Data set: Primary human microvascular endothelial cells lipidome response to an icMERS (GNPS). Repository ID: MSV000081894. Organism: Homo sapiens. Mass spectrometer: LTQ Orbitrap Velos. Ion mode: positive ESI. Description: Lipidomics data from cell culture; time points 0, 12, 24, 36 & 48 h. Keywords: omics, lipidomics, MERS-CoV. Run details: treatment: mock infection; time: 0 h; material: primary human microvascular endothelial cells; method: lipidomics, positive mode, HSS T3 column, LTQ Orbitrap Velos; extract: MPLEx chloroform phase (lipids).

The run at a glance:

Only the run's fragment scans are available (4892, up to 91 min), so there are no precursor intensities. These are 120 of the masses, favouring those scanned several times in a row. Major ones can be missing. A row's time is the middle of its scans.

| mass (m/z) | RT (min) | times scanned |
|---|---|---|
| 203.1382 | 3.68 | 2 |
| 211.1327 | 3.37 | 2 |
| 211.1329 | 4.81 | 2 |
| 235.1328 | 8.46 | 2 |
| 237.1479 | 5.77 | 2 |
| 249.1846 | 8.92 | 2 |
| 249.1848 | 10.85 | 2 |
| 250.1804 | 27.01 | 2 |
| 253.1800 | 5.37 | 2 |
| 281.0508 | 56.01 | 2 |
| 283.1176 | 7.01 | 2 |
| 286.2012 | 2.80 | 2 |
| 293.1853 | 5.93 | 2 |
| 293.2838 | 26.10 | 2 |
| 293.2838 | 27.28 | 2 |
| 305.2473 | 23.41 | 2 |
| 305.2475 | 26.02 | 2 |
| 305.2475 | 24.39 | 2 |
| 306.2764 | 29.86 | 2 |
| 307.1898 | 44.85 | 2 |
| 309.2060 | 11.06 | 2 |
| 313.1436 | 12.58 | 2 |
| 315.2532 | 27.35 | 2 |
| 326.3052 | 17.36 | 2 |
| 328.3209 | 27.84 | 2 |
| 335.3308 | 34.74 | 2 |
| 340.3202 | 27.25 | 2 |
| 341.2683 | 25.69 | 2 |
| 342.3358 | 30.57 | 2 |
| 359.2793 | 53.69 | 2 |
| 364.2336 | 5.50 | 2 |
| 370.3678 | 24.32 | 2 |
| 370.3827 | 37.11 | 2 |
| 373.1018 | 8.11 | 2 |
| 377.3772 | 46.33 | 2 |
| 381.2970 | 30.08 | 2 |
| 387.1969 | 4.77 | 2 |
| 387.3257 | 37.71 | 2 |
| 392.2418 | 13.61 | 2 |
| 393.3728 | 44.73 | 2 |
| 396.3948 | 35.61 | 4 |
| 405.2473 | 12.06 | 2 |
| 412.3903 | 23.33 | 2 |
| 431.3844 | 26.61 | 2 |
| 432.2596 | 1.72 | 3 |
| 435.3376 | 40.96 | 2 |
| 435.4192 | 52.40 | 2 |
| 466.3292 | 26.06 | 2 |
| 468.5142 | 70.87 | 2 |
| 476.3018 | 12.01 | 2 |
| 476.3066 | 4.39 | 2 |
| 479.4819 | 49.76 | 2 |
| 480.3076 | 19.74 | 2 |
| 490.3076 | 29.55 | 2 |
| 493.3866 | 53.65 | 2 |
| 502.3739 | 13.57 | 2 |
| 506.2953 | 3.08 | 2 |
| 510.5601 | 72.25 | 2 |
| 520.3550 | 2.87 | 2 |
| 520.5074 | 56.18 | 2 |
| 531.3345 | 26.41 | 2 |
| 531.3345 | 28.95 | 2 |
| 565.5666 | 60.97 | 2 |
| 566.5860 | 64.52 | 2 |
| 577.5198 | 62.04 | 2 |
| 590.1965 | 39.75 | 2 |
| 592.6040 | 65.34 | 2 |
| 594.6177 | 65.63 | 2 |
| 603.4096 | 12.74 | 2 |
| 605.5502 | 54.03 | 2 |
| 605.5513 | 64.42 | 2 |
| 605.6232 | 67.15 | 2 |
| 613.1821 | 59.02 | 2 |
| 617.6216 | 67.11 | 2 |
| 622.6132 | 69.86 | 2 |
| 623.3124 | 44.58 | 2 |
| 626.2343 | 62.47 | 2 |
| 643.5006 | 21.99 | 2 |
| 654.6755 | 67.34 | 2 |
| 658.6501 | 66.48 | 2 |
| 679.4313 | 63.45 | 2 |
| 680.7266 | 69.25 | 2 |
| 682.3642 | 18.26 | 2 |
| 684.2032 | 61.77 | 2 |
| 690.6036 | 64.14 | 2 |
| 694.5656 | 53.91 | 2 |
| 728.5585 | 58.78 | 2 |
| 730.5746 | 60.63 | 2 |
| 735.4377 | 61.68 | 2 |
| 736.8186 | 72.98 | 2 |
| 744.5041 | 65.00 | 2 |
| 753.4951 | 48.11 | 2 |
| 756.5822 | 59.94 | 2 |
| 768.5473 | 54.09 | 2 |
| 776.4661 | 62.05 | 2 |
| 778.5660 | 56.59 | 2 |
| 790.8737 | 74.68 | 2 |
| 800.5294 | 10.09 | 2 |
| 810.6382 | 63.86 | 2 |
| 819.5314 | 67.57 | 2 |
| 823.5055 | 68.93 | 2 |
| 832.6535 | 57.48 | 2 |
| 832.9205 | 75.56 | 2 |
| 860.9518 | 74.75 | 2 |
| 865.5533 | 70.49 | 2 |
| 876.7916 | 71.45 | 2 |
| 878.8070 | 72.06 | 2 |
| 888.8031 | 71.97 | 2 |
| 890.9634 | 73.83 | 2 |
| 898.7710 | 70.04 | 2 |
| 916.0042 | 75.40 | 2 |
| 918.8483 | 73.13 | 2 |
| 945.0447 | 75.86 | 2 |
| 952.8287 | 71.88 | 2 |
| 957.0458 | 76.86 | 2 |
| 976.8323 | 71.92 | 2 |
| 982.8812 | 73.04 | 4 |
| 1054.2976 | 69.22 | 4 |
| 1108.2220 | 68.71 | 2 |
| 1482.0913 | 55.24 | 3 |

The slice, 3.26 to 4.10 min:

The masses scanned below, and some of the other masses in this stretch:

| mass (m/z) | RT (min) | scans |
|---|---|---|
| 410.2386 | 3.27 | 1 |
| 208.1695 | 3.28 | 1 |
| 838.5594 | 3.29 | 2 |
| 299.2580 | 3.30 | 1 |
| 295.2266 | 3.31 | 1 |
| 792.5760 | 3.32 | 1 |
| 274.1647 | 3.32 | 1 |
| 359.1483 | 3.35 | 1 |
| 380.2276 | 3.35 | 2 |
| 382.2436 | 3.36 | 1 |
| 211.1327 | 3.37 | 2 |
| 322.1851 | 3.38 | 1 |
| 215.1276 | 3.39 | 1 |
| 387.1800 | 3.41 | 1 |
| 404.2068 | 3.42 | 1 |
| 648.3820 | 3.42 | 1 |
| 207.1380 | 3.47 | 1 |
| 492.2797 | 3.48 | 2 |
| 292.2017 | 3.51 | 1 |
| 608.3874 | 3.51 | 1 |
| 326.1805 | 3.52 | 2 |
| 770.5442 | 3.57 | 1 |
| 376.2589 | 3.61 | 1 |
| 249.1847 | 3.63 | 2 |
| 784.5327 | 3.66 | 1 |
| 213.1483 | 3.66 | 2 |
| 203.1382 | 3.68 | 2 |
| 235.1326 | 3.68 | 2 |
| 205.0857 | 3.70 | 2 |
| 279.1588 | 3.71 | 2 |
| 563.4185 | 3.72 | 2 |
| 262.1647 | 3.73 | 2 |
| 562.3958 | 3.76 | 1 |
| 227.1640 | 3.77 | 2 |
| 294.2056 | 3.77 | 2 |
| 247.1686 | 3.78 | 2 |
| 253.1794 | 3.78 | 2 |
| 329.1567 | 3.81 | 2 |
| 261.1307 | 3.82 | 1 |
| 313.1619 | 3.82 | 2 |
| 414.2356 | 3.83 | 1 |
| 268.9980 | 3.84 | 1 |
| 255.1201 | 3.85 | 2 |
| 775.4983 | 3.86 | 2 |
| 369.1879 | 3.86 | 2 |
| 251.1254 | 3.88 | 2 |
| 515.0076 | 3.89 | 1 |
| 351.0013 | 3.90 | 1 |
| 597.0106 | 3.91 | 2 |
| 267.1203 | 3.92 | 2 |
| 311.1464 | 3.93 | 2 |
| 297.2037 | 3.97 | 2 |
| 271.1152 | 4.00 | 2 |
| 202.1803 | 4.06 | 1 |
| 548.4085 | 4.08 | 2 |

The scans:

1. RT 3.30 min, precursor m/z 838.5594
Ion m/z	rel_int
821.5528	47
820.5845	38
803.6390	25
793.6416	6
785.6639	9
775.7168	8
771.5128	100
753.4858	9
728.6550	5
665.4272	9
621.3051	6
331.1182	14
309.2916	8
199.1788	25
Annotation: Best ion formula, uncertain: C46H81NO10P+.

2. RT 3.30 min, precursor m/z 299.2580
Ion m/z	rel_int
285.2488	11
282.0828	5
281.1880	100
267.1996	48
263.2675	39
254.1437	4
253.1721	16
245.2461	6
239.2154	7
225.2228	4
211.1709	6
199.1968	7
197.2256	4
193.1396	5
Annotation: Best ion formula, uncertain: C18H35O3+. Much of the strong signal is not assigned to this ion.

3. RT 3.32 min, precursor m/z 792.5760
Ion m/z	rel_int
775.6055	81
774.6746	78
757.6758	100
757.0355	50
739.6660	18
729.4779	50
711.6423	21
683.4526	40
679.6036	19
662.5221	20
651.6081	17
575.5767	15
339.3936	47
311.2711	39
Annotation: Best ion formula, uncertain: C42H83NO10P+. Much of the strong signal is not assigned to this ion.

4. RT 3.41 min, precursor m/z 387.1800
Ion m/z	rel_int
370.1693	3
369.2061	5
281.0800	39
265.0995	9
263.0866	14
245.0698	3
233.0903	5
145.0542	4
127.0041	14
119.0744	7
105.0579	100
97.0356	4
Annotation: Best ion formula, uncertain: C22H27O6+. This scan alone may not settle the call. Much of the strong signal is not assigned to this ion.

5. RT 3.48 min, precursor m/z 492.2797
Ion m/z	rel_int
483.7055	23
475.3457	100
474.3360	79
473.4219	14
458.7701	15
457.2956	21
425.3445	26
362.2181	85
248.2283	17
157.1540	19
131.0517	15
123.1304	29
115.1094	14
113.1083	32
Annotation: Composition C23H42NO10+; not identified further. This scan alone may not settle the call. Much of the strong signal is not assigned to this ion.

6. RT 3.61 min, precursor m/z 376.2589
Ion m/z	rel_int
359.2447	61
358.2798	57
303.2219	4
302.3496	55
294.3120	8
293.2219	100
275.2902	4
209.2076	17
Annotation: Best ion formula, uncertain: C21H34N3O3+. This ion alone may not settle the call.

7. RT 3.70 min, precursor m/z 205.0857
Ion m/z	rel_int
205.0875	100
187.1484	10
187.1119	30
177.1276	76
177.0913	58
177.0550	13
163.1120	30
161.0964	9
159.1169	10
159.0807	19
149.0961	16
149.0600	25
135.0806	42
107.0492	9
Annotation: Best ion formula, uncertain: C12H13O3+.
Fragment ions: 107.0492 C7H7O+ loss of C5H6O2; 135.0806 C9H11O+ loss of C3H2O2; 149.0600 C9H9O2+ loss of C3H4O; 149.0961 C10H13O+ loss of C2O2; 159.0807 C11H11O+ loss of CH2O2; 161.0964 C11H13O+ loss of CO2; 177.0550 C10H9O3+ loss of C2H4; 177.0913 C11H13O2+ loss of CO; 205.0875 C12H13O3+ (precursor)

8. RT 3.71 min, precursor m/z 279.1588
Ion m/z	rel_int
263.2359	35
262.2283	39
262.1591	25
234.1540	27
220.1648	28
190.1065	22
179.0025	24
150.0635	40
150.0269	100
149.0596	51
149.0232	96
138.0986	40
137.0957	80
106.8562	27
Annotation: C16H23O4+; most likely C16H22O4 as [M+H]+. No structure assigned.

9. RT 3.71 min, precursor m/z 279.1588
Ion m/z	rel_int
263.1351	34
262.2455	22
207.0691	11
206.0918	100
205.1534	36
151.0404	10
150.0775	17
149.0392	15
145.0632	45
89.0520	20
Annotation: Composition C16H23O4+; not identified further. This scan alone may not settle the call. Much of the strong signal is not assigned to this ion.

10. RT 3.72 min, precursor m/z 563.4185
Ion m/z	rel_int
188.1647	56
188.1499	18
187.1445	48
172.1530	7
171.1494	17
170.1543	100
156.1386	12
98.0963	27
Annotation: Ranked ion formulas (unconfirmed): C29H60N2O6P+, score 0.15. Small ions: 171.1494 C9H19N2O+, 170.1543 C10H20NO+, 156.1386 C9H18NO+, 98.0963 C6H12N+.

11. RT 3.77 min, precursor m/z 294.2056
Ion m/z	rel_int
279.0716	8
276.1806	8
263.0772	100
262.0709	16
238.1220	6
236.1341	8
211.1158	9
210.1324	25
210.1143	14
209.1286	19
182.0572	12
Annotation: Best ion formula, uncertain: C17H28NO3+. This scan alone may not settle the call.

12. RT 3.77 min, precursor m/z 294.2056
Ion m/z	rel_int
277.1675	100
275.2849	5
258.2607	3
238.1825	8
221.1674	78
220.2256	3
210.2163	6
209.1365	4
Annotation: Best ion formula, uncertain: C17H28NO3+. This scan alone may not settle the call.

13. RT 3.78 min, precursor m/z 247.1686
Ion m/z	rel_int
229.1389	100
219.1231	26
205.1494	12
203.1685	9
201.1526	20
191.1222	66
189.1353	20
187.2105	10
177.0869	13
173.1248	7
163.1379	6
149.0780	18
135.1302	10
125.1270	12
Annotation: Composition C16H23O2+; not identified further. This scan alone may not settle the call. Much of the strong signal is not assigned to this ion.

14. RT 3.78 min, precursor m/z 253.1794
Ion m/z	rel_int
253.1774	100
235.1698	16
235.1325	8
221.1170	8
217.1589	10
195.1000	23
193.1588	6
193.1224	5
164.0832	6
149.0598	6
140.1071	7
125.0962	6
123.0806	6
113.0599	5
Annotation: Losses from the precursor: H2O to 235.1698, 2 H2O to 217.1589, C2H4O2 to 193.1588. Small ions: 125.0962 C8H13O+, 123.0806 C8H11O+, 113.0599 C6H9O2+.

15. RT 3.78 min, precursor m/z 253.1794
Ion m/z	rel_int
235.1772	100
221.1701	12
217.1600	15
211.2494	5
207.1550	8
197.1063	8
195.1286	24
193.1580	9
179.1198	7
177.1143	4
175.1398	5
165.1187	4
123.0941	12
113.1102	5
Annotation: Composition C15H25O3+; not identified further. This scan alone may not settle the call. Much of the strong signal is not assigned to this ion.

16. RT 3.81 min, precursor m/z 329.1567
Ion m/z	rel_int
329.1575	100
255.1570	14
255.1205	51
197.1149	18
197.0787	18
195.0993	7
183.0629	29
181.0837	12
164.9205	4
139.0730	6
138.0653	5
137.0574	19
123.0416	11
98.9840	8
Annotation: Best ion formula, uncertain: C14H26NaO7+. This ion alone may not settle the call.
Fragment ions: 123.0416 C5H8NaO2+; 137.0574 C6H10NaO2+; 139.0730 C6H12NaO2+; 181.0837 C8H14NaO3+; 183.0629 C7H12NaO4+; 195.0993 C9H16NaO3+; 197.0787 C8H14NaO4+; 197.1149 C9H18NaO3+; 255.1205 C11H20NaO5+ loss of C3H6O2; 255.1570 C12H24NaO4+ loss of C2H2O3; 329.1575 C14H26NaO7+ (precursor)

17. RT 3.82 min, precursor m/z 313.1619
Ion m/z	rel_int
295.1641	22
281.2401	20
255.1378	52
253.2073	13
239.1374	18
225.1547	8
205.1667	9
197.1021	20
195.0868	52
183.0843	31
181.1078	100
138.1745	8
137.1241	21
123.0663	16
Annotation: C14H26NaO6+; most likely C14H26O6 as [M+Na]+. No structure assigned. This scan alone may not settle the call.
Fragment ions: 123.0663 C4H11O4+; 181.1078 C7H17O5+; 195.0868 C7H15O6+; 197.1021 C7H17O6+

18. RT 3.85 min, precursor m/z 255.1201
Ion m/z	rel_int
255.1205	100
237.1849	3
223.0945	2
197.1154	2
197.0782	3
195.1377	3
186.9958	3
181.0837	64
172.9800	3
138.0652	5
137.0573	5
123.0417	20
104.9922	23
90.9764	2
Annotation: Best ion formula, uncertain: C11H20NaO5+.
Fragment ions: 123.0417 C5H8NaO2+; 137.0573 C6H10NaO2+; 181.0837 C8H14NaO3+ loss of C3H6O2; 197.0782 C8H14NaO4+ loss of C3H6O; 255.1205 C11H20NaO5+ (precursor)

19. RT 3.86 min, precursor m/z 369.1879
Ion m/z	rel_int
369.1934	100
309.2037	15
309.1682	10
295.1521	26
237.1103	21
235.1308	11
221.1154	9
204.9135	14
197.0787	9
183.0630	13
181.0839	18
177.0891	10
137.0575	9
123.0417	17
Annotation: Losses from the precursor: C2H4O2 to 309.1682.

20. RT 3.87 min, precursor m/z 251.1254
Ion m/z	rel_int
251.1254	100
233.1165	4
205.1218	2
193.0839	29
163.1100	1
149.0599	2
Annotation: C12H20NaO4+; most likely C12H20O4 as [M+Na]+. No structure assigned.
Fragment ions: 149.0599 C9H9O2+; 163.1100 C9H16NaO+ loss of C3H4O3; 193.0839 C9H14NaO3+ loss of C3H6O; 251.1254 C12H20NaO4+ (precursor)

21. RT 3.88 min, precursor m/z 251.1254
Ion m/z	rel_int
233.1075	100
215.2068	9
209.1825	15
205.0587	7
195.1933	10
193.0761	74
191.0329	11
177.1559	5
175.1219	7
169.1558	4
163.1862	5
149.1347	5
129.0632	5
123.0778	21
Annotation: Best ion formula, uncertain: C12H20NaO4+. This scan alone may not settle the call. Much of the strong signal is not assigned to this ion.

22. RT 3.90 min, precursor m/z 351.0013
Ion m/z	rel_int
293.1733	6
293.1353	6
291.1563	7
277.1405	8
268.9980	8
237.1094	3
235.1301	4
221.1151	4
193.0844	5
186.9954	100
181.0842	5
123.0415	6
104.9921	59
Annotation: Reads as salt cluster ion (C8H12O8Na5+).

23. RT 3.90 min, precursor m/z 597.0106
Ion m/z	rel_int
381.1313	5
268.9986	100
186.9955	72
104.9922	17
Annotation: Reads as salt cluster ion (C14H21O14Na8+).

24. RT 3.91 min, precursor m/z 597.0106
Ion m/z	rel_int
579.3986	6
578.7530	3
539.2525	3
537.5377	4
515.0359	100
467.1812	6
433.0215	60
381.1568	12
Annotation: Reads as salt cluster ion (C14H21O14Na8+). This scan alone may not settle the call.

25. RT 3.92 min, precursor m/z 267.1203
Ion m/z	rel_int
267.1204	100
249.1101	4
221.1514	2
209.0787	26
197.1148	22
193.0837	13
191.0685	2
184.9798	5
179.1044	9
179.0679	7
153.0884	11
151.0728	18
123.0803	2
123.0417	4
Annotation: Best ion formula, uncertain: C12H20NaO5+. The call may need more than this one scan.
Fragment ions: 123.0417 C5H8NaO2+; 123.0803 C8H11O+; 151.0728 C7H12NaO2+; 153.0884 C7H14NaO2+; 179.0679 C8H12NaO3+ loss of C4H8O2; 179.1044 C9H16NaO2+ loss of C3H4O3; 191.0685 C9H12NaO3+ loss of C3H8O2; 193.0837 C9H14NaO3+ loss of C3H6O2; 197.1148 C9H18NaO3+ loss of C3H2O2; 209.0787 C9H14NaO4+ loss of C3H6O; 249.1101 C12H18NaO4+ loss of H2O; 267.1204 C12H20NaO5+ (precursor)

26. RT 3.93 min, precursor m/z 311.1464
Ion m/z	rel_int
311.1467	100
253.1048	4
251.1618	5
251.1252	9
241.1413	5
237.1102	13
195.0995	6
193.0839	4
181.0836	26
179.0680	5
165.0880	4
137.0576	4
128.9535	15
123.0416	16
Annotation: Best ion formula, uncertain: C14H24NaO6+.
Fragment ions: 123.0416 C5H8NaO2+; 137.0576 C6H10NaO2+; 165.0880 C8H14NaO2+; 179.0680 C8H12NaO3+; 181.0836 C8H14NaO3+; 193.0839 C9H14NaO3+; 195.0995 C9H16NaO3+; 237.1102 C11H18NaO4+ loss of C3H6O2; 241.1413 C11H22NaO4+ loss of C3H2O2; 251.1252 C12H20NaO4+ loss of C2H4O2; 253.1048 C11H18NaO5+ loss of C3H6O; 311.1467 C14H24NaO6+ (precursor)

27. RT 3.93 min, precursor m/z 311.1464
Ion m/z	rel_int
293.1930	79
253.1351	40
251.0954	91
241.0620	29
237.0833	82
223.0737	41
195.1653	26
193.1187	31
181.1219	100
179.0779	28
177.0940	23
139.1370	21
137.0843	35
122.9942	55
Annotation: Best ion formula, uncertain: C14H24NaO6+. This scan alone may not settle the call. Much of the strong signal is not assigned to this ion.

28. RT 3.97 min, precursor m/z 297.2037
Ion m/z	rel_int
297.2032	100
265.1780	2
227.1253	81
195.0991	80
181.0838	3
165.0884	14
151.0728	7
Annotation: Ranked ion formulas (unconfirmed): C15H30NaO4+, score 0.21.

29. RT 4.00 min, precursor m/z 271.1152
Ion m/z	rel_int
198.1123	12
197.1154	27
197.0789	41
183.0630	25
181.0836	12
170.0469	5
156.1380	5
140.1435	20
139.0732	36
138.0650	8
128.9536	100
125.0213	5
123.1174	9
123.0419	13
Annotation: Best ion formula, uncertain: C11H20NaO6+. The call may need more than this one scan.
Fragment ions: 123.0419 C5H8NaO2+; 123.1174 C9H15+; 125.0213 C4H6NaO3+; 139.0732 C6H12NaO2+; 181.0836 C8H14NaO3+ loss of C3H6O3; 183.0630 C7H12NaO4+ loss of C4H8O2; 197.0789 C8H14NaO4+ loss of C3H6O2; 197.1154 C9H18NaO3+ loss of C2H2O3

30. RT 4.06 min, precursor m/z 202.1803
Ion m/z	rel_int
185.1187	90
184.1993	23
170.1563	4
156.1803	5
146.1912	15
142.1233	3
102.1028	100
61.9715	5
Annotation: Best ion formula, uncertain: C11H24NO2+.

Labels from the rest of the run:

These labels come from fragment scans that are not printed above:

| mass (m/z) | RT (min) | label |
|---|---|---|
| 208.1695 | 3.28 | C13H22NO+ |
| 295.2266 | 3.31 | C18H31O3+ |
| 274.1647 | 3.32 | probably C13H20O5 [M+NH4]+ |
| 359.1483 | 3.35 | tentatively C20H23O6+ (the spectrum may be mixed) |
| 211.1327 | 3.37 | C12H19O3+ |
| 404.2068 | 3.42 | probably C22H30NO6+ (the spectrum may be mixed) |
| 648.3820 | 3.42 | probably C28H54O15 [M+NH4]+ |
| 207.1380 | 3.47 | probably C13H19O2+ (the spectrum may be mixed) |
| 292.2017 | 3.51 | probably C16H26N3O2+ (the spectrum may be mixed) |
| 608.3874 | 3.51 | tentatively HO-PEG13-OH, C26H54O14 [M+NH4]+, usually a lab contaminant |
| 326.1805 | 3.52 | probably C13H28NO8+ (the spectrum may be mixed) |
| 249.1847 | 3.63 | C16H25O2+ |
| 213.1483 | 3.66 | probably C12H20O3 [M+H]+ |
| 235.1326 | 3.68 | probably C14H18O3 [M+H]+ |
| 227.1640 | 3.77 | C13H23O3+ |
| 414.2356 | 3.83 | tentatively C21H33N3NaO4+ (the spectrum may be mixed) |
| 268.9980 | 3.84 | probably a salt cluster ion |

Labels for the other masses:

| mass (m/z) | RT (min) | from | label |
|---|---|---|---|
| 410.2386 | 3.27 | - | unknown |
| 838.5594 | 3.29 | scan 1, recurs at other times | tentatively C46H81NO10P+ (perhaps background, or a peak's tail) |
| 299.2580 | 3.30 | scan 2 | tentatively C18H35O3+ (the spectrum may be mixed) |
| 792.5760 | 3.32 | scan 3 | tentatively C42H83NO10P+ (the spectrum may be mixed) |
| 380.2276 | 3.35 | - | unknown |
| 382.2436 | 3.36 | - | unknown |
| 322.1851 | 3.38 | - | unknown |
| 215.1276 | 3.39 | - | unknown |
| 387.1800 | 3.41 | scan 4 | tentatively C22H27O6+ (the spectrum may be mixed) |
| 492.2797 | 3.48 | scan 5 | probably C23H42NO10+ (the spectrum may be mixed) |
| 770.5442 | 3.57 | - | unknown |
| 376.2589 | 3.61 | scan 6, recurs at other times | tentatively C21H34N3O3+ (perhaps background, or a peak's tail) |
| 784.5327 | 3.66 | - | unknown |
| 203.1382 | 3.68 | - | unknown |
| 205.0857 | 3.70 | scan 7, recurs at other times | tentatively C12H13O3+ (perhaps background, or a peak's tail) |
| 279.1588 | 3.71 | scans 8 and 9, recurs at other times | probably C16H22O4 [M+H]+ (perhaps background, or a peak's tail) |
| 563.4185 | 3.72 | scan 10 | unknown |
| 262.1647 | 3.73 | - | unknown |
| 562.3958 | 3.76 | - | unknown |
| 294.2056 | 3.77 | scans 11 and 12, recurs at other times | tentatively C17H28NO3+ (perhaps background, or a peak's tail) |
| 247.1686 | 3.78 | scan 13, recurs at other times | probably C16H23O2+ (the spectrum may be mixed) (perhaps background, or a peak's tail) |
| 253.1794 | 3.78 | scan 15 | probably C15H25O3+ (the spectrum may be mixed) |
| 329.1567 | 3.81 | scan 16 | tentatively C14H26NaO7+ |
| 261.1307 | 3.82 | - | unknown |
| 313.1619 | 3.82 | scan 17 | probably C14H26O6 [M+Na]+ |
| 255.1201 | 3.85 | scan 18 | tentatively C11H20NaO5+ |
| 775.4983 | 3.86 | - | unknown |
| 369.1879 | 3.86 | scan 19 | unknown |
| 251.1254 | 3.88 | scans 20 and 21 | probably C12H20O4 [M+Na]+ |
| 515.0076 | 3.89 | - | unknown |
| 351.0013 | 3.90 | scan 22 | probably a salt cluster ion |
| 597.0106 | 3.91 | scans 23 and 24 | probably a salt cluster ion |
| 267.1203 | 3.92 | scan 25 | tentatively C12H20NaO5+ |
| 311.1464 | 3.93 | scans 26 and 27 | tentatively C14H24NaO6+ |
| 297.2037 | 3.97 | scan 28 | unknown |
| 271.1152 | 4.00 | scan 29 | tentatively C11H20NaO6+ |
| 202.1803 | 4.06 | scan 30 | tentatively C11H24NO2+ |
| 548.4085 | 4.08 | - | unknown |